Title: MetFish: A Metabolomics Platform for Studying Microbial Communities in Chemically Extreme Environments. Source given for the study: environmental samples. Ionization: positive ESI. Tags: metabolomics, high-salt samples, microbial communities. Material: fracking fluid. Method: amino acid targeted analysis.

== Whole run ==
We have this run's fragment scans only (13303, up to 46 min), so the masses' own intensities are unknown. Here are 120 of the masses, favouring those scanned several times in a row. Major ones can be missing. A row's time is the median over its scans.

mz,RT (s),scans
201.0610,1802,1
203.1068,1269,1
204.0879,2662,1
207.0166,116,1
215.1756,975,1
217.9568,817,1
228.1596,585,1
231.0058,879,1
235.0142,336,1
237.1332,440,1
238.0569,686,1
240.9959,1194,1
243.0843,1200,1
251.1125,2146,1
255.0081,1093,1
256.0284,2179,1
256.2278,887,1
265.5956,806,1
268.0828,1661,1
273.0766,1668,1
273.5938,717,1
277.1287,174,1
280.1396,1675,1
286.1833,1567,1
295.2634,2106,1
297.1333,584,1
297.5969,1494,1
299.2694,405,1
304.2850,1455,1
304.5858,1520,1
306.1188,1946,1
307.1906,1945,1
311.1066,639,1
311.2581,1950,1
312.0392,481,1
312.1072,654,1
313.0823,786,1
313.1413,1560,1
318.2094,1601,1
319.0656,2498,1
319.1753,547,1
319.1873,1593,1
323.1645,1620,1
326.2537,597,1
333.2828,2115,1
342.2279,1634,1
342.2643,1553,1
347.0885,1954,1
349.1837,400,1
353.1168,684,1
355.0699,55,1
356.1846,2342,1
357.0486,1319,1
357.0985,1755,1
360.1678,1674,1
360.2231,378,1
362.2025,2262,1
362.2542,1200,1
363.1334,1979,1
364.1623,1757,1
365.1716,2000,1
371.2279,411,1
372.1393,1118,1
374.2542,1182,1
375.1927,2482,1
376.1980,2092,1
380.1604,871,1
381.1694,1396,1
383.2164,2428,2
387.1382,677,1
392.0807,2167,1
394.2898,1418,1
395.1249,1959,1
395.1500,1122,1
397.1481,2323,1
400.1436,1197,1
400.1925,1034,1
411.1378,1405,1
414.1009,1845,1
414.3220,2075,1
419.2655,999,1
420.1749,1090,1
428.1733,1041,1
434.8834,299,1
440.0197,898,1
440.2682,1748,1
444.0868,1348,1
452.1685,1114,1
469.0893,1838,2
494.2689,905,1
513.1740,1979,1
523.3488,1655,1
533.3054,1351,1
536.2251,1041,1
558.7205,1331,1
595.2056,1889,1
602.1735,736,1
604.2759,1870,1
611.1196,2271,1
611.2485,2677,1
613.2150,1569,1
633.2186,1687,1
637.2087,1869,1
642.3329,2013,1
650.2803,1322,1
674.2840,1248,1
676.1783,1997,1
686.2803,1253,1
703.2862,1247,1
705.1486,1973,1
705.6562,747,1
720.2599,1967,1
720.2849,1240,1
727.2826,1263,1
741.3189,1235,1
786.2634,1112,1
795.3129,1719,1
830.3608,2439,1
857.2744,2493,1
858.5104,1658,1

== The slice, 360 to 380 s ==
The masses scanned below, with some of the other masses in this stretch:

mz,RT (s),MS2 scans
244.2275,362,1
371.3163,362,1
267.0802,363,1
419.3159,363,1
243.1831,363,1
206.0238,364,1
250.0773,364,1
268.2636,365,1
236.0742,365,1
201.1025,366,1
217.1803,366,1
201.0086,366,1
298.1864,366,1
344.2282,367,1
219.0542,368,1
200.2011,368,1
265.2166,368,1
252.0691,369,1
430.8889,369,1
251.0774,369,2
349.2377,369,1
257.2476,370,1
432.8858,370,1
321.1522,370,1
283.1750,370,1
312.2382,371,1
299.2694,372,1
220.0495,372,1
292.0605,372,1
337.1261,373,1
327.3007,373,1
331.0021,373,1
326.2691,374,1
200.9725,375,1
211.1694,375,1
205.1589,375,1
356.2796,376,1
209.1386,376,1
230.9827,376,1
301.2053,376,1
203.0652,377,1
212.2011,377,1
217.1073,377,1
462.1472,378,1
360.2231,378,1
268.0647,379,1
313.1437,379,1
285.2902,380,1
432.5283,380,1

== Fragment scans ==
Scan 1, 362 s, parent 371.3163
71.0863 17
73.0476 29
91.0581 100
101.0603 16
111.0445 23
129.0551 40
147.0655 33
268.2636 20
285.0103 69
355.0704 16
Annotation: Small ions: 129.0551 C6H9O3+, 111.0445 C6H7O2+, 101.0603 C5H9O2+, 71.0863 C5H11+. Formula: undetermined. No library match.

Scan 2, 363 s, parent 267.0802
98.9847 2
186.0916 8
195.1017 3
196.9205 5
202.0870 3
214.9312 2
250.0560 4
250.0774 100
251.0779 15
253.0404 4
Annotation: Ion C12H15N2O3S+, likely [M+H]+ of C12H14N2O3S; structure open. (p = 0.85).
Peak assignments:
250.0774 C12H14N2O2S+•
186.0916 C12H12NO+ (loss of H3NO2S)

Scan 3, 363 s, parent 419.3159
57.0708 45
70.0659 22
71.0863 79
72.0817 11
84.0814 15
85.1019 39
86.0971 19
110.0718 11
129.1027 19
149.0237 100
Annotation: Small ions: 129.1027 C6H13N2O+, 110.0718 C5H8N3+, 86.0971 C5H12N+, 85.1019 C6H13+, 84.0814 C5H10N+, 72.0817 C4H10N+, 71.0863 C5H11+, 70.0659 C4H8N+, 57.0708 C4H9+. Formula: undetermined. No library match.

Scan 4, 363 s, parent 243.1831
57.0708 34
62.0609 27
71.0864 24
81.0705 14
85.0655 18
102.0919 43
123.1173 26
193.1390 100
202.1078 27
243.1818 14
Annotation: Small ions: 123.1173 C9H15+, 102.0919 C5H12NO+, 81.0705 C6H9+, 71.0864 C5H11+, 62.0609 C2H8NO+, 57.0708 C4H9+. Formula: undetermined. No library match.

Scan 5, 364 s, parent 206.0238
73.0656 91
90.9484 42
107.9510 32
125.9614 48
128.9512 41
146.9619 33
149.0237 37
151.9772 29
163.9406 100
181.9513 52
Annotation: Likely inorganic or metal-containing ion. (p = 0.80)

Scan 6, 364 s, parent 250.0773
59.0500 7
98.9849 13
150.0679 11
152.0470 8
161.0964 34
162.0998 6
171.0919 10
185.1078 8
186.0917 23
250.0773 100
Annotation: Small ions: 59.0500 C3H7O+. Formula: undetermined. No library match.

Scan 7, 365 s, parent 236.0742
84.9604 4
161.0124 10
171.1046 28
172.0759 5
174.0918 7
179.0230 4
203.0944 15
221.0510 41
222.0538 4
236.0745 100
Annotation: Tentatively 5-(dimethylamino)naphthalene-1-sulfinic acid, CN(C)c1cccc2c(S(=O)O)cccc12 (C12H13NO2S, [M+H]+). (p = 0.53).
Chance of each structure for C12H13NO2S [M+H]+:
0.53 5-(dimethylamino)naphthalene-1-sulfinic acid, CN(C)c1cccc2c(S(=O)O)cccc12
0.47 none of these
Peak assignments:
236.0745 C12H14NO2S+ (precursor)
221.0510 C11H11NO2S+•
203.0944 C12H13NO2+•
172.0759 C11H10NO+ (loss of CH4OS)

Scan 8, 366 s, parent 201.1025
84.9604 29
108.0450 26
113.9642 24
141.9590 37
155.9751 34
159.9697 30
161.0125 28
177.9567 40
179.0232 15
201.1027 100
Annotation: Composition C12H13N2O+; not identified further. Some main peaks are unassigned, so the spectrum may be mixed.

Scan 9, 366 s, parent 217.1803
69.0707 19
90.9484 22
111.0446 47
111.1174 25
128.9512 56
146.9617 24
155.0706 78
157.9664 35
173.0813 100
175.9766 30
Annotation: Ion C12H25O3+, likely [M+H]+ of C12H24O3; structure open. Some main peaks are unassigned, so the spectrum may be mixed.

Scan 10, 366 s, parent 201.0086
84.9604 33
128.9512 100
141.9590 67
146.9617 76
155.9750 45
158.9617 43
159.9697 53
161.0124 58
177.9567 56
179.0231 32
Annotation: Likely inorganic or metal-containing ion. (p = 0.80)

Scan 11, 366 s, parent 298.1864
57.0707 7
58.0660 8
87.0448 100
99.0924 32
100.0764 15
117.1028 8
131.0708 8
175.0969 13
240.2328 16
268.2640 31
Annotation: Small ions: 117.1028 C5H13N2O+, 99.0924 C5H11N2+, 87.0448 C4H7O2+, 58.0660 C3H8N+, 57.0707 C4H9+. Formula: undetermined. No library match.

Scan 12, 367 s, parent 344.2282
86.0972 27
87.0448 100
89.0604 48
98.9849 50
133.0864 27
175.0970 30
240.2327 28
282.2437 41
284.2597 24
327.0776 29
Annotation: Best ion formula, uncertain: C14H34NO8+. (p = 0.89).
Peak assignments:
175.0970 C8H15O4+
133.0864 C6H13O3+
89.0604 C4H9O2+
87.0448 C4H7O2+

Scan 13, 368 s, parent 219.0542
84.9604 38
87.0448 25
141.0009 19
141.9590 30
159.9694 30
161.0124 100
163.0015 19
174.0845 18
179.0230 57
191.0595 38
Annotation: Mass differences fit CO to 191.0595. Small ions: 87.0448 C4H7O2+. Formula: undetermined. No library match.

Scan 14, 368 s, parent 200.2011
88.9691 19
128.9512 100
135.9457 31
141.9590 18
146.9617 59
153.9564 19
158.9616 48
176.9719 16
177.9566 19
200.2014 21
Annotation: Best ion formula, uncertain: C12H26NO+. This spectrum alone may not be enough to confirm it. Some main peaks are unassigned, so the spectrum may be mixed.

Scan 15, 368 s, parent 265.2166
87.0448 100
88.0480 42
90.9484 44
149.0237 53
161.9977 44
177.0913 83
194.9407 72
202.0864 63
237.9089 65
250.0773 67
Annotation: Small ions: 87.0448 C4H7O2+. Formula: undetermined. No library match.

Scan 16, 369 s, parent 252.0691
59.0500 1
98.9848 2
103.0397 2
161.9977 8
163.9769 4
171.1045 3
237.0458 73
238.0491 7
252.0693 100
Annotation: Ion C12H14NO3S+, likely [M+H]+ of C12H13NO3S; structure open. This scan alone may not settle the call. (p = 0.92).
Chance of each structure for C12H13NO3S [M+H]+:
0.18 Dansyl acid, CN(C)c1cccc2c(S(=O)(=O)O)cccc12
0.82 none of these
Peak assignments:
252.0693 C12H14NO3S+ (precursor)
237.0458 C11H11NO3S+•

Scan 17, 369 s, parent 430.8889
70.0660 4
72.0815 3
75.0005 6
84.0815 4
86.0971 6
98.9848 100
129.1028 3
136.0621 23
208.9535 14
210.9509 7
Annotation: Likely inorganic or metal-containing ion. (p = 0.80)

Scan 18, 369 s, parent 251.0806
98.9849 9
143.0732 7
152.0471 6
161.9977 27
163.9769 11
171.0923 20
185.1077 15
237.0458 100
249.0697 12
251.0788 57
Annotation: Formula: undetermined. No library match.

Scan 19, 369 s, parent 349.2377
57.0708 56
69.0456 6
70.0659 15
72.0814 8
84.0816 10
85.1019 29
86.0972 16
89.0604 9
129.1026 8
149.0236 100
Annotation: Small ions: 89.0604 C4H9O2+, 86.0972 C5H12N+, 85.1019 C6H13+, 84.0816 C5H10N+, 72.0814 C4H10N+, 70.0659 C4H8N+, 69.0456 C3H5N2+, 57.0708 C4H9+. Formula: undetermined. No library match.

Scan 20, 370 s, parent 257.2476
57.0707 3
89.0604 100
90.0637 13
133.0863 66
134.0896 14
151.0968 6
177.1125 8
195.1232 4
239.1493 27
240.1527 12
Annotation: Ion C16H33O2+, likely [M+H]+ of C16H32O2; structure open. Some main peaks are unassigned, so the spectrum may be mixed.

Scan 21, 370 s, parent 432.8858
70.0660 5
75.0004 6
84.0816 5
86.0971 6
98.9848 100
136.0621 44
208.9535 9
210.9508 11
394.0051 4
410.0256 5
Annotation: Small ions: 86.0971 C5H12N+, 70.0660 C4H8N+. Formula: undetermined. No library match.

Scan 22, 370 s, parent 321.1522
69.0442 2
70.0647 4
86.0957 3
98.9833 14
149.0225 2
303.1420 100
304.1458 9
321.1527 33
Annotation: Mass differences fit H2O to 303.1420. Candidate ion formulas, none certain: C18H25O3S+, score 0.23. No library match.

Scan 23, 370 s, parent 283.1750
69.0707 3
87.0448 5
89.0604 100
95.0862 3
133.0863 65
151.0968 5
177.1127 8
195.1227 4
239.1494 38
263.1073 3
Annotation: [M+H]+ of C12H26O7. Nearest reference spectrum Hexaethylene glycol, OCCOCCOCCOCCOCCOCCO; the fit is partial, so an isomer is as likely.
Peak assignments:
239.1494 C10H23O6+ (loss of C2H4O)
177.1127 C8H17O4+
151.0968 C6H15O4+
133.0863 C6H13O3+
89.0604 C4H9O2+
87.0448 C4H7O2+

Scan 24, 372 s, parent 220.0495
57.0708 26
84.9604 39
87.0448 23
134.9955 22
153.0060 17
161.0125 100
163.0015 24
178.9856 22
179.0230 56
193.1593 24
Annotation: Probably not a sample metabolite as such: calcium adduct ion, CaC7H13N2O2Na+. (p = 0.53)

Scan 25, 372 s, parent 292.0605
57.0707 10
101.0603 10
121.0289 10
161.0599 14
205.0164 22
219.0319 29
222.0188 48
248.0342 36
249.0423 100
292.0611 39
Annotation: Small ions: 101.0603 C5H9O2+, 57.0707 C4H9+. Candidate ion formulas, none certain: C9H14N3O6S+, score 0.16. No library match.

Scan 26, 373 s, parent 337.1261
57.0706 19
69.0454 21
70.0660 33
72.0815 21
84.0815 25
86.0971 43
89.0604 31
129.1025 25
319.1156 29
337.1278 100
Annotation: Mass differences fit H2O to 319.1156. Candidate ion formulas, none certain: C13H17N6O5+, score 0.61; C12H21N2O9+, score 0.17. Top candidate: [M+H]+ of C13H16N6O5. Under C13H17N6O5+: fragment formulas: 319.1156 C13H15N6O4+, 129.1025 C6H13N2O+, 89.0604 C4H9O2+, 86.0971 C5H12N+, 84.0815 C5H10N+, 72.0815 C4H10N+, 70.0660 C4H8N+, 69.0454 C3H5N2+, 57.0706 C4H9+. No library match.

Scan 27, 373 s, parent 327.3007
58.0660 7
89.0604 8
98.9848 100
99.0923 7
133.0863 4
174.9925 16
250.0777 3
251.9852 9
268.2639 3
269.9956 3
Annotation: Small ions: 99.0923 C5H11N2+, 89.0604 C4H9O2+, 58.0660 C3H8N+. Formula: undetermined. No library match.

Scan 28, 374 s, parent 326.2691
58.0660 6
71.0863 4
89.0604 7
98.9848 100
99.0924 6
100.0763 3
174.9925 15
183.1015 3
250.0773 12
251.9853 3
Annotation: Small ions: 99.0924 C5H11N2+, 89.0604 C4H9O2+, 58.0660 C3H8N+. Formula: undetermined. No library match.

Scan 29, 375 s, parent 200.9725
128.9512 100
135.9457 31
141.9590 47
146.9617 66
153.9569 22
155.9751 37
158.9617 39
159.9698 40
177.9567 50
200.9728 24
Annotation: Probably not a sample metabolite as such: iron adduct ion, FeC5H7NO4+. (p = 0.95)

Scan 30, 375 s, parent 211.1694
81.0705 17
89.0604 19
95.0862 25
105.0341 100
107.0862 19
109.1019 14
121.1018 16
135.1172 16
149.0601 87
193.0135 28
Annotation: Ion C13H23O2+, likely [M+H]+ of C13H22O2; structure open.

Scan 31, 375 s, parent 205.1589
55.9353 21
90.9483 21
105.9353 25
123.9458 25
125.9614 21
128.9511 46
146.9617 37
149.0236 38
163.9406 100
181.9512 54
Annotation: Best ion formula, uncertain: C14H21O+. This spectrum alone may not be enough to confirm it. Some main peaks are unassigned, so the spectrum may be mixed.

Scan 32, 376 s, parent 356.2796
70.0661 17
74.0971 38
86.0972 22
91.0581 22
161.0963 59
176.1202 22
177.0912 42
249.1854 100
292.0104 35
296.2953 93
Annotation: Best ion formula, uncertain: C20H38NO4+. (p = 0.53).
Peak assignments:
177.0912 C11H13O2+
176.1202 C12H16O+•
161.0963 C11H13O+

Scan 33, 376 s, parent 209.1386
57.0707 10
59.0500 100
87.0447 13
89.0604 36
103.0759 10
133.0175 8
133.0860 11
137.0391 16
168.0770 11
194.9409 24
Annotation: Ion C9H21O5+, likely [M+H]+ of C9H20O5; structure open. (p = 0.93).
Chance of each structure for C9H20O5 [M+H]+:
0.46 COCCOCCOCCOCCO
0.05 1-(2-methoxyethoxy)-3-(2-methoxyethylperoxy)propane, COCCOCCCOOCCOC
0.49 none of these
Peak assignments:
133.0860 C6H13O3+ (loss of C3H8O2)
103.0759 C5H11O2+
89.0604 C4H9O2+
87.0447 C4H7O2+
59.0500 C3H7O+
57.0707 C4H9+

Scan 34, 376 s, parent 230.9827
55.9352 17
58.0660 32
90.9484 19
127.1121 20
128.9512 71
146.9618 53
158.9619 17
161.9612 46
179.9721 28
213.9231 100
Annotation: Likely inorganic or metal-containing ion. (p = 0.80)

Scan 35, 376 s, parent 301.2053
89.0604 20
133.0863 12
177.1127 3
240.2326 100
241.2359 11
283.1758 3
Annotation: Best ion formula, uncertain: C12H30NO7+. What was isolated is the M+1 isotope of that ion.

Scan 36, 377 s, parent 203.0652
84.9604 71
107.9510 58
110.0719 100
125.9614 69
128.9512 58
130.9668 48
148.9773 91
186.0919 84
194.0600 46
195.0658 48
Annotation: Small ions: 110.0719 C5H8N3+. Formula: undetermined. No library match.

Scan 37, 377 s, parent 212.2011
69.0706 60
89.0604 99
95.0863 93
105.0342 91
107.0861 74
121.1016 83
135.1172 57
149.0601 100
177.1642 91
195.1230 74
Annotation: Composition C13H26NO+; not identified further. (p = 0.96).
Peak assignments:
177.1642 C13H21+ (loss of H2O + NH3)
135.1172 C10H15+
107.0861 C8H11+
95.0863 C7H11+
69.0706 C5H9+

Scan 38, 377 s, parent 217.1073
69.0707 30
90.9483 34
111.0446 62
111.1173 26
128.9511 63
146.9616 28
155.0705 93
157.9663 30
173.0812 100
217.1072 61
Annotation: Best ion formula, uncertain: C10H17O5+. (p = 0.59).
Peak assignments:
217.1072 C10H17O5+ (precursor)
173.0812 C8H13O4+ (loss of C2H4O)
155.0705 C8H11O3+ (loss of C2H6O2)
111.1173 C8H15+
111.0446 C6H7O2+
69.0707 C5H9+

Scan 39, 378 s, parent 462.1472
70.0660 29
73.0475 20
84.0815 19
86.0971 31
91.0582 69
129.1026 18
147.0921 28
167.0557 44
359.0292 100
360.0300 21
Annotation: Small ions: 147.0921 C9H11N2+, 129.1026 C6H13N2O+, 86.0971 C5H12N+, 84.0815 C5H10N+, 70.0660 C4H8N+. Formula: undetermined. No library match.

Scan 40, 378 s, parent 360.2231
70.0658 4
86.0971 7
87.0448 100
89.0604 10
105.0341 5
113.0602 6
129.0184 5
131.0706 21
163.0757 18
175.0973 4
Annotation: Small ions: 113.0602 C6H9O2+, 89.0604 C4H9O2+, 87.0448 C4H7O2+, 86.0971 C5H12N+. Formula: undetermined. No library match.

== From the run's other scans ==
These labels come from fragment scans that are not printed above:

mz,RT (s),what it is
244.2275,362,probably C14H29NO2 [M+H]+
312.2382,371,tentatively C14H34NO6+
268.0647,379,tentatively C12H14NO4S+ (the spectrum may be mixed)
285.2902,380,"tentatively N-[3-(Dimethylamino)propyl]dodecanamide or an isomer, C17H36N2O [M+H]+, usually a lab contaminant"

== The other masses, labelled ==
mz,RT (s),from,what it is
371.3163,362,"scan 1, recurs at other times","unknown (perhaps background, or a peak's tail)"
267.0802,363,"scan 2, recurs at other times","probably C12H14N2O3S [M+H]+ (perhaps background, or a peak's tail)"
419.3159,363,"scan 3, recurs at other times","unknown (perhaps background, or a peak's tail)"
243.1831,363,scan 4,unknown
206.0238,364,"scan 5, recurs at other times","probably an inorganic or metal-containing ion (perhaps background, or a peak's tail)"
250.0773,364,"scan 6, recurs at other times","unknown (perhaps background, or a peak's tail)"
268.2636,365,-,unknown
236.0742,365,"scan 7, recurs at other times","tentatively 5-(dimethylamino)naphthalene-1-sulfinic acid, C12H13NO2S [M+H]+ (perhaps background, or a peak's tail)"
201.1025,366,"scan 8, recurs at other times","probably C12H13N2O+ (the spectrum may be mixed) (perhaps background, or a peak's tail)"
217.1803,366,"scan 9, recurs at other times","probably C12H24O3 [M+H]+ (the spectrum may be mixed) (perhaps background, or a peak's tail)"
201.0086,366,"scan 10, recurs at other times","probably an inorganic or metal-containing ion (perhaps background, or a peak's tail)"
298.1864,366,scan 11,unknown
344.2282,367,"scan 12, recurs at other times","tentatively C14H34NO8+ (perhaps background, or a peak's tail)"
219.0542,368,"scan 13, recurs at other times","unknown (perhaps background, or a peak's tail)"
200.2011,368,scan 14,tentatively C12H26NO+ (the spectrum may be mixed)
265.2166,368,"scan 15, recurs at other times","unknown (perhaps background, or a peak's tail)"
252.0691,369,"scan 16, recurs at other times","probably C12H13NO3S [M+H]+ (perhaps background, or a peak's tail)"
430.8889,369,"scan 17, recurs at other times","probably an inorganic or metal-containing ion (perhaps background, or a peak's tail)"
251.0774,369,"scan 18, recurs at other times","unknown (perhaps background, or a peak's tail)"
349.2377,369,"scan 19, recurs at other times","unknown (perhaps background, or a peak's tail)"
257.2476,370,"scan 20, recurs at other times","probably C16H32O2 [M+H]+ (the spectrum may be mixed) (perhaps background, or a peak's tail)"
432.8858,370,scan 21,unknown
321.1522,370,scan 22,unknown
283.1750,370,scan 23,"tentatively Hexaethylene glycol or an isomer, C12H26O7 [M+H]+, usually a lab contaminant"
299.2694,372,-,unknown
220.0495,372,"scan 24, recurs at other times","probably a calcium adduct ion (perhaps background, or a peak's tail)"
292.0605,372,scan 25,unknown
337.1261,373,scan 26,unknown
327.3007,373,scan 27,unknown
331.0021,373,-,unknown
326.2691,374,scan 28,unknown
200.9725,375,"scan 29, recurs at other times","probably an iron adduct ion (perhaps background, or a peak's tail)"
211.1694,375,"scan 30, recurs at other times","probably C13H22O2 [M+H]+ (perhaps background, or a peak's tail)"
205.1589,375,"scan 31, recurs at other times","tentatively C14H21O+ (the spectrum may be mixed) (perhaps background, or a peak's tail)"
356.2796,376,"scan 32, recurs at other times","tentatively C20H38NO4+ (perhaps background, or a peak's tail)"
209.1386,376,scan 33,probably C9H20O5 [M+H]+
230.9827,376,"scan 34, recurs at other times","probably an inorganic or metal-containing ion (perhaps background, or a peak's tail)"
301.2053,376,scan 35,perhaps an isotope peak of C12H30NO7+
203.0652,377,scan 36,unknown
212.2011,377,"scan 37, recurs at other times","C13H26NO+ (perhaps background, or a peak's tail)"
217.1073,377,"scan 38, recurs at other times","tentatively C10H17O5+ (perhaps background, or a peak's tail)"
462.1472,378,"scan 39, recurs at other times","unknown (perhaps background, or a peak's tail)"
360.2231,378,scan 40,unknown
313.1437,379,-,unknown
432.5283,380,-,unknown